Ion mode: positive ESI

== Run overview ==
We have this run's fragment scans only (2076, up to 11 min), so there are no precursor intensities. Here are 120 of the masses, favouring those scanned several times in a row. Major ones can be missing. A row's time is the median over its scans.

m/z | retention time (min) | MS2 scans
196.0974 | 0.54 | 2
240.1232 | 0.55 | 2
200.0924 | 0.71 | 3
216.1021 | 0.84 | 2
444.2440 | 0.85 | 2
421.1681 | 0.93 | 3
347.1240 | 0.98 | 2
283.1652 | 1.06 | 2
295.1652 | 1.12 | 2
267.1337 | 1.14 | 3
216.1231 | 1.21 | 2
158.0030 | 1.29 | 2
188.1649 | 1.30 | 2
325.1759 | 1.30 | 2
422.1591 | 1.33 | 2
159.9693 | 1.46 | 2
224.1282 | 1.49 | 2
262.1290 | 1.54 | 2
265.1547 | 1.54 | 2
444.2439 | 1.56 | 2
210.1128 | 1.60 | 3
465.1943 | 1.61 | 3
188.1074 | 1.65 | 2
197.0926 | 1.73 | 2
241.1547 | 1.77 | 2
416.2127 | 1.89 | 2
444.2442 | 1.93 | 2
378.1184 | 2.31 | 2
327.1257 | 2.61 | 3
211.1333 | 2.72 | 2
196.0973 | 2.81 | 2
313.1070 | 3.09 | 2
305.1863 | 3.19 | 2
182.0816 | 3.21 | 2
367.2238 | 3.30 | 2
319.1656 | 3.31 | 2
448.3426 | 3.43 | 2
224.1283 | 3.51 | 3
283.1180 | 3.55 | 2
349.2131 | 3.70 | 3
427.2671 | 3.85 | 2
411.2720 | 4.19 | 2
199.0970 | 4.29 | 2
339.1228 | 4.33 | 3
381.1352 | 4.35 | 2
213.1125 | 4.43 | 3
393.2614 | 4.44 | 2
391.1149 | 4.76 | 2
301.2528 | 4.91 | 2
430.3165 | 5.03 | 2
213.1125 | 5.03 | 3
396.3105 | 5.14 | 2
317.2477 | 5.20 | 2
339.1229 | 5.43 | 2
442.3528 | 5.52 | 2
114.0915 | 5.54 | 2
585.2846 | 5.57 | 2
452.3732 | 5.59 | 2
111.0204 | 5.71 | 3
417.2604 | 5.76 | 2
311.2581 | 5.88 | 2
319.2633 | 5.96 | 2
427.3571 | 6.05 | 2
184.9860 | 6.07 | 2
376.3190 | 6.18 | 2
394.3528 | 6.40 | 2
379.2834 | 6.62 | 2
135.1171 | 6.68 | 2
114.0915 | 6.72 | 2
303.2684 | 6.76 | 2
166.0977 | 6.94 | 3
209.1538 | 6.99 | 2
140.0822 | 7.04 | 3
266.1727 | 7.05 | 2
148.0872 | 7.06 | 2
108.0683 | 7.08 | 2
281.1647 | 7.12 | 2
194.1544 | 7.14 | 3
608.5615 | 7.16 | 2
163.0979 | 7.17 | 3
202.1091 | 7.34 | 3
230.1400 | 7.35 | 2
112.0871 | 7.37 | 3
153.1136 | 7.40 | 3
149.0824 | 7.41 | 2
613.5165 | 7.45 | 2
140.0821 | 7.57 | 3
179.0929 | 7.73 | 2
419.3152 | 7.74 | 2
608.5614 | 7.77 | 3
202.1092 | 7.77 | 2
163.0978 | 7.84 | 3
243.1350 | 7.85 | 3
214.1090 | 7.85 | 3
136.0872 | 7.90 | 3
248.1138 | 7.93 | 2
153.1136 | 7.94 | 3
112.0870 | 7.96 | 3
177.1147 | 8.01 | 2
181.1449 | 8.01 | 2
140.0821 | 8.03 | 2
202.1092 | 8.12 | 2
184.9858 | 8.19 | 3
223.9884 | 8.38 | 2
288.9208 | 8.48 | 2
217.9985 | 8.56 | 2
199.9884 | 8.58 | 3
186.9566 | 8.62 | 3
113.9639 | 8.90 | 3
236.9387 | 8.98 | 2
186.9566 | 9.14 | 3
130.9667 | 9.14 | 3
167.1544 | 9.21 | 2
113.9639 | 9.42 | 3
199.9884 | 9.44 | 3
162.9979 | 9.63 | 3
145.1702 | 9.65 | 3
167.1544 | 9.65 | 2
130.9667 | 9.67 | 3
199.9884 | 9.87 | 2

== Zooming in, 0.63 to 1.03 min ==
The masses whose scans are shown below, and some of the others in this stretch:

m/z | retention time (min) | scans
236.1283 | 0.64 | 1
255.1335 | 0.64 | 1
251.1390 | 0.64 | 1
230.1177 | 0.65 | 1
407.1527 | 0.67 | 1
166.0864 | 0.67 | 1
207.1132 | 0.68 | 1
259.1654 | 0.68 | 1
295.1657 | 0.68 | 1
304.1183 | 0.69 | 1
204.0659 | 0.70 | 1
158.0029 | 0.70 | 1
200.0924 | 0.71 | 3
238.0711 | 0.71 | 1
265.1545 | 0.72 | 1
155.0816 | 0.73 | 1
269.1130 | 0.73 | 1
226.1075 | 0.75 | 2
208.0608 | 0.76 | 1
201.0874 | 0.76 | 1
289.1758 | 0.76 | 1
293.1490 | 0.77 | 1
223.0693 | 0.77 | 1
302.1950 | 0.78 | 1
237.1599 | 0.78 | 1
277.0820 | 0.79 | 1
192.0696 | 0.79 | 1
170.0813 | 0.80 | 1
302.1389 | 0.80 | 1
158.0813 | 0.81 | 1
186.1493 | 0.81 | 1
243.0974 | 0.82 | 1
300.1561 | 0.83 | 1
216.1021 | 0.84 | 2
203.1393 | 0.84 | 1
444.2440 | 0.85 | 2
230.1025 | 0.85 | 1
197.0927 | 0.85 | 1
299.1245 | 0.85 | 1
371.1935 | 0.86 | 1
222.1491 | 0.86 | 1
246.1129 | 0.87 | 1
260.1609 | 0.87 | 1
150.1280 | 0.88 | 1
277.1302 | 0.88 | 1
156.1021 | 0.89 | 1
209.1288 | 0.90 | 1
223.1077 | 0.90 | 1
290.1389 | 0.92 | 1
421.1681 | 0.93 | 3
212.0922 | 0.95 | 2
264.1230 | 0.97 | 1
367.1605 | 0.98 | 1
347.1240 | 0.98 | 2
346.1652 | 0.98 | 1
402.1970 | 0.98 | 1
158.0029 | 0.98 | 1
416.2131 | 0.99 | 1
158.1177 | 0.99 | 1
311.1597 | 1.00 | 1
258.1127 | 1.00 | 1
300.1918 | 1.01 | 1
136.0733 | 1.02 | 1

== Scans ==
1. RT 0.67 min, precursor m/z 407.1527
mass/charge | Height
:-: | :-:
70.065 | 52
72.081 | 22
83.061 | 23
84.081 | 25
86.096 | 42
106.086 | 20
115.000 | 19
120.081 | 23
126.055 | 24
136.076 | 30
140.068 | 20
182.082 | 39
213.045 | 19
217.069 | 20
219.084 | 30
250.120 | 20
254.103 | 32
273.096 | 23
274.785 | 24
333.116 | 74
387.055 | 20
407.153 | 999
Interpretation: Small ions: 136.076 C8H10NO+, 126.055 C6H8NO2+, 120.081 C8H10N+, 106.086 C4H12NO2+, 86.096 C5H12N+, 84.081 C5H10N+, 83.061 C4H7N2+, 72.081 C4H10N+, 70.065 C4H8N+. Possible markers: 136.076 (tyrosine immonium), 120.081 (phenylalanine immonium), 86.096 (leucine or isoleucine immonium).

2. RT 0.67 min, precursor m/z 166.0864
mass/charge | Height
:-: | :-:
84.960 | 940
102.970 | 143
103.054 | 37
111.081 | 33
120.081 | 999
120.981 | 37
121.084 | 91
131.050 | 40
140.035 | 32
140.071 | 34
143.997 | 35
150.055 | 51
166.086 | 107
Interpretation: C9H12NO2+; most likely C9H11NO2 as [M+H]+. No structure assigned.

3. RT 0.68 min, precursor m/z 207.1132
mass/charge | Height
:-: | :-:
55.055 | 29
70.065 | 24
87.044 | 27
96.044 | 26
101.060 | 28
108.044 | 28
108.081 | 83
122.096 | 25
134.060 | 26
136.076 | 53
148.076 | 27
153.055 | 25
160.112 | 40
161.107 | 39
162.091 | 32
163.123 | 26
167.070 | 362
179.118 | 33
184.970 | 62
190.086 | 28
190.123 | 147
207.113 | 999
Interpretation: Composition C11H15N2O2+; not identified further. This scan alone may not settle the call.

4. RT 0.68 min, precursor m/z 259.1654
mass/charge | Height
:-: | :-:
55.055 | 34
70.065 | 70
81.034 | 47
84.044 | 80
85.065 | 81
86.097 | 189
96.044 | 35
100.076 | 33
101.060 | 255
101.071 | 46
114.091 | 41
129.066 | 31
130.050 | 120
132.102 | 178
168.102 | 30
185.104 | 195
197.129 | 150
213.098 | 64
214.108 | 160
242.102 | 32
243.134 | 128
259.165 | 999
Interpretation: Composition C12H23N2O4+; not identified further. Likely class: Carboxylic acids and derivatives.
Peaks: 259.165 C12H23N2O4+ precursor | 243.134 C11H19N2O4+ (loss of CH4) | 214.108 C10H16NO4+ (loss of C2H7N) | 197.129 C10H17N2O2+ (loss of C2H6O2) | 168.102 C9H14NO2+ (loss of C3H9NO2) | 132.102 C6H14NO2+ | 130.050 C5H8NO3+ | 129.066 C5H9N2O2+ | 114.091 C6H12NO+ | 101.071 C4H9N2O+ | 101.060 C5H9O2+ | 100.076 C5H10NO+ | 96.044 C5H6NO+ | 86.097 C5H12N+ | 85.065 C5H9O+ | 84.044 C4H6NO+ | 81.034 C5H5O+ | 70.065 C4H8N+ | 55.055 C4H7+

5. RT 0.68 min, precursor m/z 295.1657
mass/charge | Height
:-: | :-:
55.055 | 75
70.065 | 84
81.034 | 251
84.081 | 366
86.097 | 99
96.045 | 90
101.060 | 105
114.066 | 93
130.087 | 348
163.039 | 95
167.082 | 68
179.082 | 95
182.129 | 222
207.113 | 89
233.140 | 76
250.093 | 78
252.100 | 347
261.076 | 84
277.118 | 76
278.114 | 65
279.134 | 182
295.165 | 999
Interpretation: Composition C15H23N2O4+; not identified further. This scan alone may not settle the call.
Peaks: 295.165 C15H23N2O4+ precursor | 279.134 C14H19N2O4+ (loss of CH4) | 207.113 C11H15N2O2+ (loss of C4H8O2) | 179.082 C9H11N2O2+ | 167.082 C8H11N2O2+ | 163.039 C9H7O3+ | 130.087 C6H12NO2+ | 101.060 C5H9O2+ | 96.045 C5H6NO+ | 86.097 C5H12N+ | 84.081 C5H10N+ | 81.034 C5H5O+ | 70.065 C4H8N+ | 55.055 C4H7+
Possible structures for C15H22N2O4 [M+H]+ (probability): NCCCCC(NC(Cc1ccccc1)C(=O)O)C(=O)O 0.45 | CC(O)C(C)C(N)C(=O)NC(Cc1ccccc1)C(=O)O 0.05 | other 0.50

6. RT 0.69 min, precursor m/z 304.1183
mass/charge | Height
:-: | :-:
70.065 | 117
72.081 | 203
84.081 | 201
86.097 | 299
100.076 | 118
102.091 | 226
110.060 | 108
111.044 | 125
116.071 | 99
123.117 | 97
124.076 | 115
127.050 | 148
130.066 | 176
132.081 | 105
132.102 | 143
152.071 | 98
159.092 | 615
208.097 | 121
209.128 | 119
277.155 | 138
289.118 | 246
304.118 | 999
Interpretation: Small ions: 159.092 C10H11N2+, 152.071 C8H10NO2+, 132.102 C6H14NO2+, 132.081 C9H10N+, 130.066 C9H8N+, 127.050 C5H7N2O2+, 124.076 C7H10NO+, 123.117 C9H15+, 116.071 C5H10NO2+, 111.044 C6H7O2+, 110.060 C6H8NO+, 102.091 C5H12NO+, 100.076 C5H10NO+, 86.097 C5H12N+, 84.081 C5H10N+, 72.081 C4H10N+, 70.065 C4H8N+. Possible markers: 159.092 (tryptophan immonium), 130.066 (indole methylene), 86.097 (leucine or isoleucine immonium).

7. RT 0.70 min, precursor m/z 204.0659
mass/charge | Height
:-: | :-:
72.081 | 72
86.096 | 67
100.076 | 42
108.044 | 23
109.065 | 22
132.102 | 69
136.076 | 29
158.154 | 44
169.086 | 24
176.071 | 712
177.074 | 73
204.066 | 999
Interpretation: Ion formula probably C11H10NO3+.
Peaks: 204.066 C11H10NO3+ precursor | 176.071 C10H10NO2+ (loss of CO)

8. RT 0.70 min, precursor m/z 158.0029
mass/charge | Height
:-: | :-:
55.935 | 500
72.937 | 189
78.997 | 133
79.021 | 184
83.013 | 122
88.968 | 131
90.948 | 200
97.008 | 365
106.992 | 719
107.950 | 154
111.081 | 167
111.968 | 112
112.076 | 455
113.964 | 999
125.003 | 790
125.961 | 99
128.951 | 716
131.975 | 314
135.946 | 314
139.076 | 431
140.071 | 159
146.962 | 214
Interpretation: Probably not a sample metabolite as such: iron adduct ion, FeC5H10O2+.

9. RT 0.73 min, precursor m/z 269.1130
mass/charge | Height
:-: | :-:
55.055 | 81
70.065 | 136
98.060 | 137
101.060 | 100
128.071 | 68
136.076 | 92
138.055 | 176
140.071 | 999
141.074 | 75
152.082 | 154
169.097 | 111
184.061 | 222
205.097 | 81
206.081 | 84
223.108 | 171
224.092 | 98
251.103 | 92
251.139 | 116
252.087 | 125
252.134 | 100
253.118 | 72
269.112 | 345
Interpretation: C12H17N2O5+; most likely C12H16N2O5 as [M+H]+. No structure assigned. Likely class: Carboxylic acids and derivatives.
Peaks: 269.112 C12H17N2O5+ precursor | 252.087 C12H14NO5+ (loss of NH3) | 251.103 C12H15N2O4+ (loss of H2O) | 224.092 C11H14NO4+ (loss of CH3NO) | 223.108 C11H15N2O3+ (loss of CH2O2) | 206.081 C11H12NO3+ (loss of CH5NO2) | 205.097 C11H13N2O2+ (loss of CH2O2 + H2O) | 184.061 C8H10NO4+ (loss of C4H7NO) | 169.097 C8H13N2O2+ | 140.071 C7H10NO2+ | 138.055 C7H8NO2+ | 136.076 C8H10NO+ | 128.071 C6H10NO2+ | 101.060 C5H9O2+ | 98.060 C5H8NO+ | 70.065 C4H8N+ | 55.055 C4H7+

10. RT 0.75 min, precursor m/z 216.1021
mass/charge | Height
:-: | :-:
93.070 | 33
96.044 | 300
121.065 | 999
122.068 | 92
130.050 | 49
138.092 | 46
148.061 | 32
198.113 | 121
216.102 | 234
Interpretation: Ion formula probably C13H14NO2+.
Peaks: 216.102 C13H14NO2+ precursor | 121.065 C8H9O+ (loss of C5H5NO) | 96.044 C5H6NO+

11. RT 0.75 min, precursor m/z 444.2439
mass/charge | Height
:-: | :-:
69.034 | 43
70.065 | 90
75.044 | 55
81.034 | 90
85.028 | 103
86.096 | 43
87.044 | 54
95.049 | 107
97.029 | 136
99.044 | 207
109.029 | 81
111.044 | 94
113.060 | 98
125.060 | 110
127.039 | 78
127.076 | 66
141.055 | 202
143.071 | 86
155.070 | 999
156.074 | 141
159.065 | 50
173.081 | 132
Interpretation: C18H38NO11+; most likely C18H34O11 as [M+NH4]+. No structure assigned.
Peaks: 173.081 C8H13O4+ | 159.065 C7H11O4+ | 155.070 C8H11O3+ | 143.071 C7H11O3+ | 141.055 C7H9O3+ | 127.076 C7H11O2+ | 127.039 C6H7O3+ | 125.060 C7H9O2+ | 113.060 C6H9O2+ | 111.044 C6H7O2+ | 109.029 C6H5O2+ | 99.044 C5H7O2+ | 97.029 C5H5O2+ | 95.049 C6H7O+ | 87.044 C4H7O2+ | 85.028 C4H5O2+ | 81.034 C5H5O+ | 75.044 C3H7O2+ | 69.034 C4H5O+
Possible structures for C18H34O11 [M+NH4]+ (probability): COCC1OC(OC2C(COC)OC(O)C(OC)C2OC)C(OC)C(OC)C1O 0.18 | COCC1OC(COC)(OC2OC(CO)C(O)C(OC)C2OC)C(OC)C1OC 0.11 | COCC1OC(OC2C(CO)OC(O)C(OC)C2OC)C(OC)C(OC)C1OC 0.04 | other 0.67

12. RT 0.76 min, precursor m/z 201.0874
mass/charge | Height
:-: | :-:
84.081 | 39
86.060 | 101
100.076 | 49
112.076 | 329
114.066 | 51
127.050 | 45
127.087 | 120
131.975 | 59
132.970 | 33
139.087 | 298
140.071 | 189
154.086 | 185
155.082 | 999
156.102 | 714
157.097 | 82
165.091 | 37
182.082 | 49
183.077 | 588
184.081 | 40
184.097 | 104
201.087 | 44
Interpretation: C8H13N2O4+; most likely C8H12N2O4 as [M+H]+. No structure assigned.
Peaks: 201.087 C8H13N2O4+ precursor | 183.077 C8H11N2O3+ (loss of H2O) | 157.097 C7H13N2O2+ (loss of CO2) | 155.082 C7H11N2O2+ (loss of CH2O2) | 140.071 C7H10NO2+ (loss of CH3NO2) | 139.087 C7H11N2O+ (loss of CH2O3) | 127.087 C6H11N2O+ (loss of C2H2O3) | 127.050 C5H7N2O2+ (loss of C3H6O2) | 112.076 C6H10NO+ (loss of C2H3NO3) | 100.076 C5H10NO+ | 86.060 C4H8NO+

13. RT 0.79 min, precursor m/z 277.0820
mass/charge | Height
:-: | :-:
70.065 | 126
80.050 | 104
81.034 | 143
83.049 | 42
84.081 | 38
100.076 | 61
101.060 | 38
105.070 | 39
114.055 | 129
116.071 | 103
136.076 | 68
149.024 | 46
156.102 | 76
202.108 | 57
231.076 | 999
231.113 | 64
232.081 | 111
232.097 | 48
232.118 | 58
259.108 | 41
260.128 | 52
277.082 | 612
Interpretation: Formula C13H12N2O5 ([M+H]+), rings plus double bonds: 9. No structure assigned.
Peaks: 277.082 C13H13N2O5+ precursor | 231.076 C12H11N2O3+ (loss of CH2O2) | 149.024 C8H5O3+ | 136.076 C8H10NO+ | 114.055 C5H8NO2+ | 83.049 C5H7O+ | 81.034 C5H5O+ | 80.050 C5H6N+ | 70.065 C4H8N+

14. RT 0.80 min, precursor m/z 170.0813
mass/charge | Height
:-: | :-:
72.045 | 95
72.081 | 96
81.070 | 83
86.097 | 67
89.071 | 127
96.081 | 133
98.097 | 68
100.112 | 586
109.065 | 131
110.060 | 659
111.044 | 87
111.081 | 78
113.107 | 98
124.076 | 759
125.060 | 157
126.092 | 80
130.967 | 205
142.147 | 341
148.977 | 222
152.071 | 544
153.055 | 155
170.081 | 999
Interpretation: Composition C8H12NO3+; not identified further.
Peaks: 170.081 C8H12NO3+ precursor | 153.055 C8H9O3+ (loss of NH3) | 152.071 C8H10NO2+ (loss of H2O) | 126.092 C7H12NO+ (loss of CO2) | 125.060 C7H9O2+ (loss of CH3NO) | 124.076 C7H10NO+ (loss of CH2O2) | 111.081 C7H11O+ (loss of CHNO2) | 111.044 C6H7O2+ (loss of C2H5NO) | 110.060 C6H8NO+ (loss of C2H4O2) | 109.065 C7H9O+ (loss of CH3NO2) | 98.097 C6H12N+ (loss of C2O3) | 96.081 C6H10N+ (loss of C2H2O3) | 86.097 C5H12N+ (loss of C3O3) | 81.070 C6H9+ (loss of C2H3NO3) | 72.081 C4H10N+ (loss of C4H2O3) | 72.045 C3H6NO+ (loss of C5H6O2)

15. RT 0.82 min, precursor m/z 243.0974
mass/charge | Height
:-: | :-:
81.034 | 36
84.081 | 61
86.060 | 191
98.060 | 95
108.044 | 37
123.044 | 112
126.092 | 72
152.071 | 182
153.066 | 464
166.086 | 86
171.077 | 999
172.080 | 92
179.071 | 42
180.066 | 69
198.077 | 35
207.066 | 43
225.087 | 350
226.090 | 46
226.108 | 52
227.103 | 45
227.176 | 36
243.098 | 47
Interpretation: Composition C10H15N2O5+; not identified further.
Peaks: 243.098 C10H15N2O5+ precursor | 225.087 C10H13N2O4+ (loss of H2O) | 180.066 C9H10NO3+ (loss of CH5NO2) | 171.077 C7H11N2O3+ (loss of C3H4O2) | 166.086 C9H12NO2+ (loss of CH3NO3) | 153.066 C7H9N2O2+ (loss of C3H6O3) | 152.071 C8H10NO2+ (loss of C2H5NO3) | 126.092 C7H12NO+ | 123.044 C7H7O2+ | 98.060 C5H8NO+ | 86.060 C4H8NO+ | 84.081 C5H10N+

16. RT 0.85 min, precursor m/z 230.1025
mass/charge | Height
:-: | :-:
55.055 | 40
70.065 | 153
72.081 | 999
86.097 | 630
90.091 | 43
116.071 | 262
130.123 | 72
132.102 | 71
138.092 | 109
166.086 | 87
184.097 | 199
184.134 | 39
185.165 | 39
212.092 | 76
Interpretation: Composition C10H16NO5+; not identified further.
Peaks: 212.092 C10H14NO4+ (loss of H2O) | 184.097 C9H14NO3+ (loss of CH2O2) | 166.086 C9H12NO2+ (loss of CH2O2 + H2O) | 138.092 C8H12NO+ (loss of C2H4O4) | 132.102 C6H14NO2+ (loss of C4H2O3) | 130.123 C7H16NO+ (loss of C3O4) | 116.071 C5H10NO2+ | 90.091 C4H12NO+ | 86.097 C5H12N+ | 72.081 C4H10N+ | 70.065 C4H8N+

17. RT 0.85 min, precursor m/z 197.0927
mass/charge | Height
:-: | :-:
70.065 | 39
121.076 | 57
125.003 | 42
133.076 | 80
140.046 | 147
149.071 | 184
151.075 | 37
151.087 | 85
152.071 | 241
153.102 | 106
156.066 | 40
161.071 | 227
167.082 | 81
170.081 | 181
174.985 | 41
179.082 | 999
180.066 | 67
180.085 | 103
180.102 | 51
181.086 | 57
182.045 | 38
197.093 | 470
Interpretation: Composition C9H13N2O3+; not identified further.
Peaks: 197.093 C9H13N2O3+ precursor | 180.066 C9H10NO3+ (loss of NH3) | 179.082 C9H11N2O2+ (loss of H2O) | 170.081 C8H12NO3+ (loss of HCN) | 167.082 C8H11N2O2+ (loss of CH2O) | 161.071 C9H9N2O+ (loss of 2 H2O) | 156.066 C7H10NO3+ (loss of C2H3N) | 153.102 C8H13N2O+ (loss of CO2) | 152.071 C8H10NO2+ (loss of CH3NO) | 151.087 C8H11N2O+ (loss of CH2O2) | 149.071 C8H9N2O+ (loss of CH4O2) | 133.076 C8H9N2+ (loss of CH2O2 + H2O) | 121.076 C7H9N2+ (loss of C2H4O3)

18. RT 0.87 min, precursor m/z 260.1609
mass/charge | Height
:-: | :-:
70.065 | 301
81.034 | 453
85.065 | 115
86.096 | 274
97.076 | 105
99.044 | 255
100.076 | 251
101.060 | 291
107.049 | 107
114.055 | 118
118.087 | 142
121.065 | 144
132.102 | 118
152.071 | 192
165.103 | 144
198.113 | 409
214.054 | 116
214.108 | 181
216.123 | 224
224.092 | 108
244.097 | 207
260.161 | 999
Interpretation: Ion formula probably C11H22N3O4+.
Peaks: 260.161 C11H22N3O4+ precursor | 216.123 C10H18NO4+ (loss of CH4N2) | 214.108 C10H16NO4+ (loss of CH6N2) | 198.113 C10H16NO3+ (loss of CH6N2O) | 165.103 C9H13N2O+ | 152.071 C8H10NO2+ | 132.102 C6H14NO2+ | 121.065 C8H9O+ | 118.087 C5H12NO2+ | 114.055 C5H8NO2+ | 107.049 C7H7O+ | 101.060 C5H9O2+ | 100.076 C5H10NO+ | 99.044 C5H7O2+ | 97.076 C5H9N2+ | 86.096 C5H12N+ | 85.065 C5H9O+ | 81.034 C5H5O+ | 70.065 C4H8N+

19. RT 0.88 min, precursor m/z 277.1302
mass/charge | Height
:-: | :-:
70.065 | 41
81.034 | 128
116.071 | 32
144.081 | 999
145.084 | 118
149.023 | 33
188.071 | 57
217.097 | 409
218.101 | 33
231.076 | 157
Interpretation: Small ions: 144.081 C10H10N+, 81.034 C5H5O+. Candidate ion formulas, none certain: C13H17N4O3+ 0.23.

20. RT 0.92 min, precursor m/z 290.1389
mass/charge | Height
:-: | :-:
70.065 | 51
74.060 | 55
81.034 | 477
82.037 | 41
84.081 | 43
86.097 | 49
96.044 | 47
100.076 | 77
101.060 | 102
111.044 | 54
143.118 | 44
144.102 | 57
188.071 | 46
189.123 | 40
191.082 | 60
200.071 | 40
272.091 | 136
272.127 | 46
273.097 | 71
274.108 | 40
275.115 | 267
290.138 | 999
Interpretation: Composition C16H20NO4+; not identified further.
Peaks: 290.138 C16H20NO4+ precursor | 275.115 C15H17NO4+• | 274.108 C15H16NO4+ (loss of CH4) | 200.071 C12H10NO2+ (loss of C4H10O2) | 188.071 C11H10NO2+ | 144.102 C7H14NO2+ | 111.044 C6H7O2+ | 101.060 C5H9O2+ | 100.076 C5H10NO+ | 96.044 C5H6NO+ | 86.097 C5H12N+ | 84.081 C5H10N+ | 81.034 C5H5O+ | 74.060 C3H8NO+ | 70.065 C4H8N+

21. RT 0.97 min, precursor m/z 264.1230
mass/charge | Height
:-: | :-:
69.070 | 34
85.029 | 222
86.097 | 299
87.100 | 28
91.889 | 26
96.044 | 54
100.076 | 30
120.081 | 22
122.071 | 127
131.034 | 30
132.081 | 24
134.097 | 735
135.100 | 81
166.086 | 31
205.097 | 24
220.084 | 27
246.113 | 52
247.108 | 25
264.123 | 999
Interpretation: Composition C14H18NO4+; not identified further.
Peaks: 264.123 C14H18NO4+ precursor | 246.113 C14H16NO3+ (loss of H2O) | 166.086 C9H12NO2+ (loss of C5H6O2) | 134.097 C9H12N+ | 131.034 C5H7O4+ | 100.076 C5H10NO+ | 96.044 C5H6NO+ | 86.097 C5H12N+ | 85.029 C4H5O2+ | 69.070 C5H9+

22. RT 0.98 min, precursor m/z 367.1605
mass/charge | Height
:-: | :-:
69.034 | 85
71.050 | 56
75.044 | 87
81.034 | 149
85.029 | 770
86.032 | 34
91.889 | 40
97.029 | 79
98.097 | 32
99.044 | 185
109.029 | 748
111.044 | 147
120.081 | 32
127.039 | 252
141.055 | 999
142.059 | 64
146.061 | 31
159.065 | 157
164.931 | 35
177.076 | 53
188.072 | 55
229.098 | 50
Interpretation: Small ions: 159.065 C7H11O4+, 141.055 C7H9O3+, 127.039 C6H7O3+, 111.044 C6H7O2+, 109.029 C6H5O2+, 99.044 C5H7O2+, 97.029 C5H5O2+, 85.029 C4H5O2+, 81.034 C5H5O+, 75.044 C3H7O2+, 71.050 C4H7O+, 69.034 C4H5O+.

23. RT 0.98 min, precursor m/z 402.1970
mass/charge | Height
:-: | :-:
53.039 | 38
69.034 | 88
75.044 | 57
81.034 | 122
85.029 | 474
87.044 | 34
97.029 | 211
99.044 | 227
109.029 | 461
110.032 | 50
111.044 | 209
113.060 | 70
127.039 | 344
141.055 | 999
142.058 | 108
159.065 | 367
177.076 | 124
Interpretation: C15H32NO11+; most likely C15H28O11 as [M+NH4]+. No structure assigned.
Peaks: 177.076 C7H13O5+ | 159.065 C7H11O4+ | 141.055 C7H9O3+ | 127.039 C6H7O3+ | 113.060 C6H9O2+ | 111.044 C6H7O2+ | 109.029 C6H5O2+ | 99.044 C5H7O2+ | 97.029 C5H5O2+ | 85.029 C4H5O2+ | 81.034 C5H5O+ | 75.044 C3H7O2+ | 69.034 C4H5O+

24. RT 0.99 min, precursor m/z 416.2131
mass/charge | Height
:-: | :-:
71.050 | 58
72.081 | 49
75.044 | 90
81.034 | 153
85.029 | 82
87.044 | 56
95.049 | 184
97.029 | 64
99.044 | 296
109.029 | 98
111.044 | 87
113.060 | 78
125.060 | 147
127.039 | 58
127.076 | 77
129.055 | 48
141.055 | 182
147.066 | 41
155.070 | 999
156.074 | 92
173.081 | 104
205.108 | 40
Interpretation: C16H34NO11+; most likely C16H30O11 as [M+NH4]+. No structure assigned.
Peaks: 205.108 C9H17O5+ | 173.081 C8H13O4+ | 155.070 C8H11O3+ | 147.066 C6H11O4+ | 141.055 C7H9O3+ | 129.055 C6H9O3+ | 127.076 C7H11O2+ | 127.039 C6H7O3+ | 125.060 C7H9O2+ | 113.060 C6H9O2+ | 111.044 C6H7O2+ | 109.029 C6H5O2+ | 99.044 C5H7O2+ | 97.029 C5H5O2+ | 95.049 C6H7O+ | 87.044 C4H7O2+ | 85.029 C4H5O2+ | 81.034 C5H5O+ | 75.044 C3H7O2+ | 71.050 C4H7O+

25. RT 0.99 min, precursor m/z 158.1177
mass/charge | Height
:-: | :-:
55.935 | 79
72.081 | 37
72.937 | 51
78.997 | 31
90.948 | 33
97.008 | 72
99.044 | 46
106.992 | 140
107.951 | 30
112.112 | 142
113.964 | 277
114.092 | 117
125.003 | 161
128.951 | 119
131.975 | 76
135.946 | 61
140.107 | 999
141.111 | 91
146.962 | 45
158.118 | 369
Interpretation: Composition C8H16NO2+; not identified further.
Peaks: 158.118 C8H16NO2+ precursor | 140.107 C8H14NO+ (loss of H2O) | 114.092 C6H12NO+ (loss of C2H4O) | 112.112 C7H14N+ (loss of CH2O2) | 99.044 C5H7O2+ (loss of C3H9N)

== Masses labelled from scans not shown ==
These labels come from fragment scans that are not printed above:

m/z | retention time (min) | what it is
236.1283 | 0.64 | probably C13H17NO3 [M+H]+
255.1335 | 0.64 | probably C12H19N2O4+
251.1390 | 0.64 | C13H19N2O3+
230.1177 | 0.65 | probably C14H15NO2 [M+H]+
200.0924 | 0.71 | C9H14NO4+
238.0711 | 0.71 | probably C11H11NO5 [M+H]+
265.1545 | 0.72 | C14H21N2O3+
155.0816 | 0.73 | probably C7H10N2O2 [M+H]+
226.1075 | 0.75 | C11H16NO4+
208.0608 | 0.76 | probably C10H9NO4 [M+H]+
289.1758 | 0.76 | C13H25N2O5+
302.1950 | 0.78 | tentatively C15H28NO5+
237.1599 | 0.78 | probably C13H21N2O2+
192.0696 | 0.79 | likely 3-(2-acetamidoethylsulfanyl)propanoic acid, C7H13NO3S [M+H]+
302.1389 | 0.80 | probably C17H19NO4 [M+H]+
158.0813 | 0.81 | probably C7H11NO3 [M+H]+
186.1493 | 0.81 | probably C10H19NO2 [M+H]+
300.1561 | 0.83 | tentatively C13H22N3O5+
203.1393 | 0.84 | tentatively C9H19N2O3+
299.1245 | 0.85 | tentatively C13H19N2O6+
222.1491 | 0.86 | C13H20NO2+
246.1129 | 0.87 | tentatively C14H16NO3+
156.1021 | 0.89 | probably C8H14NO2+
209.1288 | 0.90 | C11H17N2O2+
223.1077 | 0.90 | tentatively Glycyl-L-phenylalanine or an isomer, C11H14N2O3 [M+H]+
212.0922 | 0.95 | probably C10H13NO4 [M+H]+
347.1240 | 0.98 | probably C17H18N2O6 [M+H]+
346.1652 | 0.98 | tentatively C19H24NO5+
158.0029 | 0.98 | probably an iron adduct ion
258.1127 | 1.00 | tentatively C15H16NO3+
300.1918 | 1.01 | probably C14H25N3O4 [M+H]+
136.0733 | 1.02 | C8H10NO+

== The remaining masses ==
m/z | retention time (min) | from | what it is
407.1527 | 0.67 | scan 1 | unlabelled
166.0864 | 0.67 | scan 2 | probably C9H11NO2 [M+H]+
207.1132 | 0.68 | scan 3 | probably C11H15N2O2+
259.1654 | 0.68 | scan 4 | C12H23N2O4+
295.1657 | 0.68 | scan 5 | probably C15H23N2O4+
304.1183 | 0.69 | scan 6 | unlabelled
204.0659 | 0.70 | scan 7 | tentatively C11H10NO3+
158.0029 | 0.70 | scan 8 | probably an iron adduct ion
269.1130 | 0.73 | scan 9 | probably C12H16N2O5 [M+H]+
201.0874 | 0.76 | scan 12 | probably C8H12N2O4 [M+H]+
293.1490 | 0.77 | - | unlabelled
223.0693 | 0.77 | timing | probably [M+Na]+ of the molecule that gives 201.0874 (C8H12N2O4)
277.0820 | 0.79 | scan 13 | probably C13H12N2O5 [M+H]+
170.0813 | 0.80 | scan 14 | C8H12NO3+
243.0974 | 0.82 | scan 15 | C10H15N2O5+
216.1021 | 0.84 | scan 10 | tentatively C13H14NO2+
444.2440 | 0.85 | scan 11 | probably C18H34O11 [M+NH4]+
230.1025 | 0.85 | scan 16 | C10H16NO5+
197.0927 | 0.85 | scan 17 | C9H13N2O3+
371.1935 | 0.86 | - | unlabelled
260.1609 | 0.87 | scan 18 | tentatively C11H22N3O4+
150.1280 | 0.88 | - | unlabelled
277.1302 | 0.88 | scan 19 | unlabelled
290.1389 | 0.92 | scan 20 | C16H20NO4+
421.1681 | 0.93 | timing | probably [M+Na]+ of the molecule that gives 416.2131 (C16H30O11)
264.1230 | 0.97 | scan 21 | C14H18NO4+
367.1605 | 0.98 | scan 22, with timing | probably [M+H-H2O]+ of the molecule that gives 402.1970 (C15H28O11)
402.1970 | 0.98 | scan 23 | probably C15H28O11 [M+NH4]+
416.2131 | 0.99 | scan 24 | probably C16H30O11 [M+NH4]+
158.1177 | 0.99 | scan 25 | C8H16NO2+
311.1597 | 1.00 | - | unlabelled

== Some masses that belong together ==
- At 0.76 min, 2 masses probably come from one molecule, C8H12N2O4: 201.0874 [M+H]+ and 223.0693 [M+Na]+.
- At 0.98 min, 2 masses probably come from one molecule, C15H28O11: 402.1970 [M+NH4]+ and 367.1605 [M+H-H2O]+.
- At 0.99 min, 2 masses probably come from one molecule, C16H30O11: 416.2131 [M+NH4]+ and 421.1681 [M+Na]+.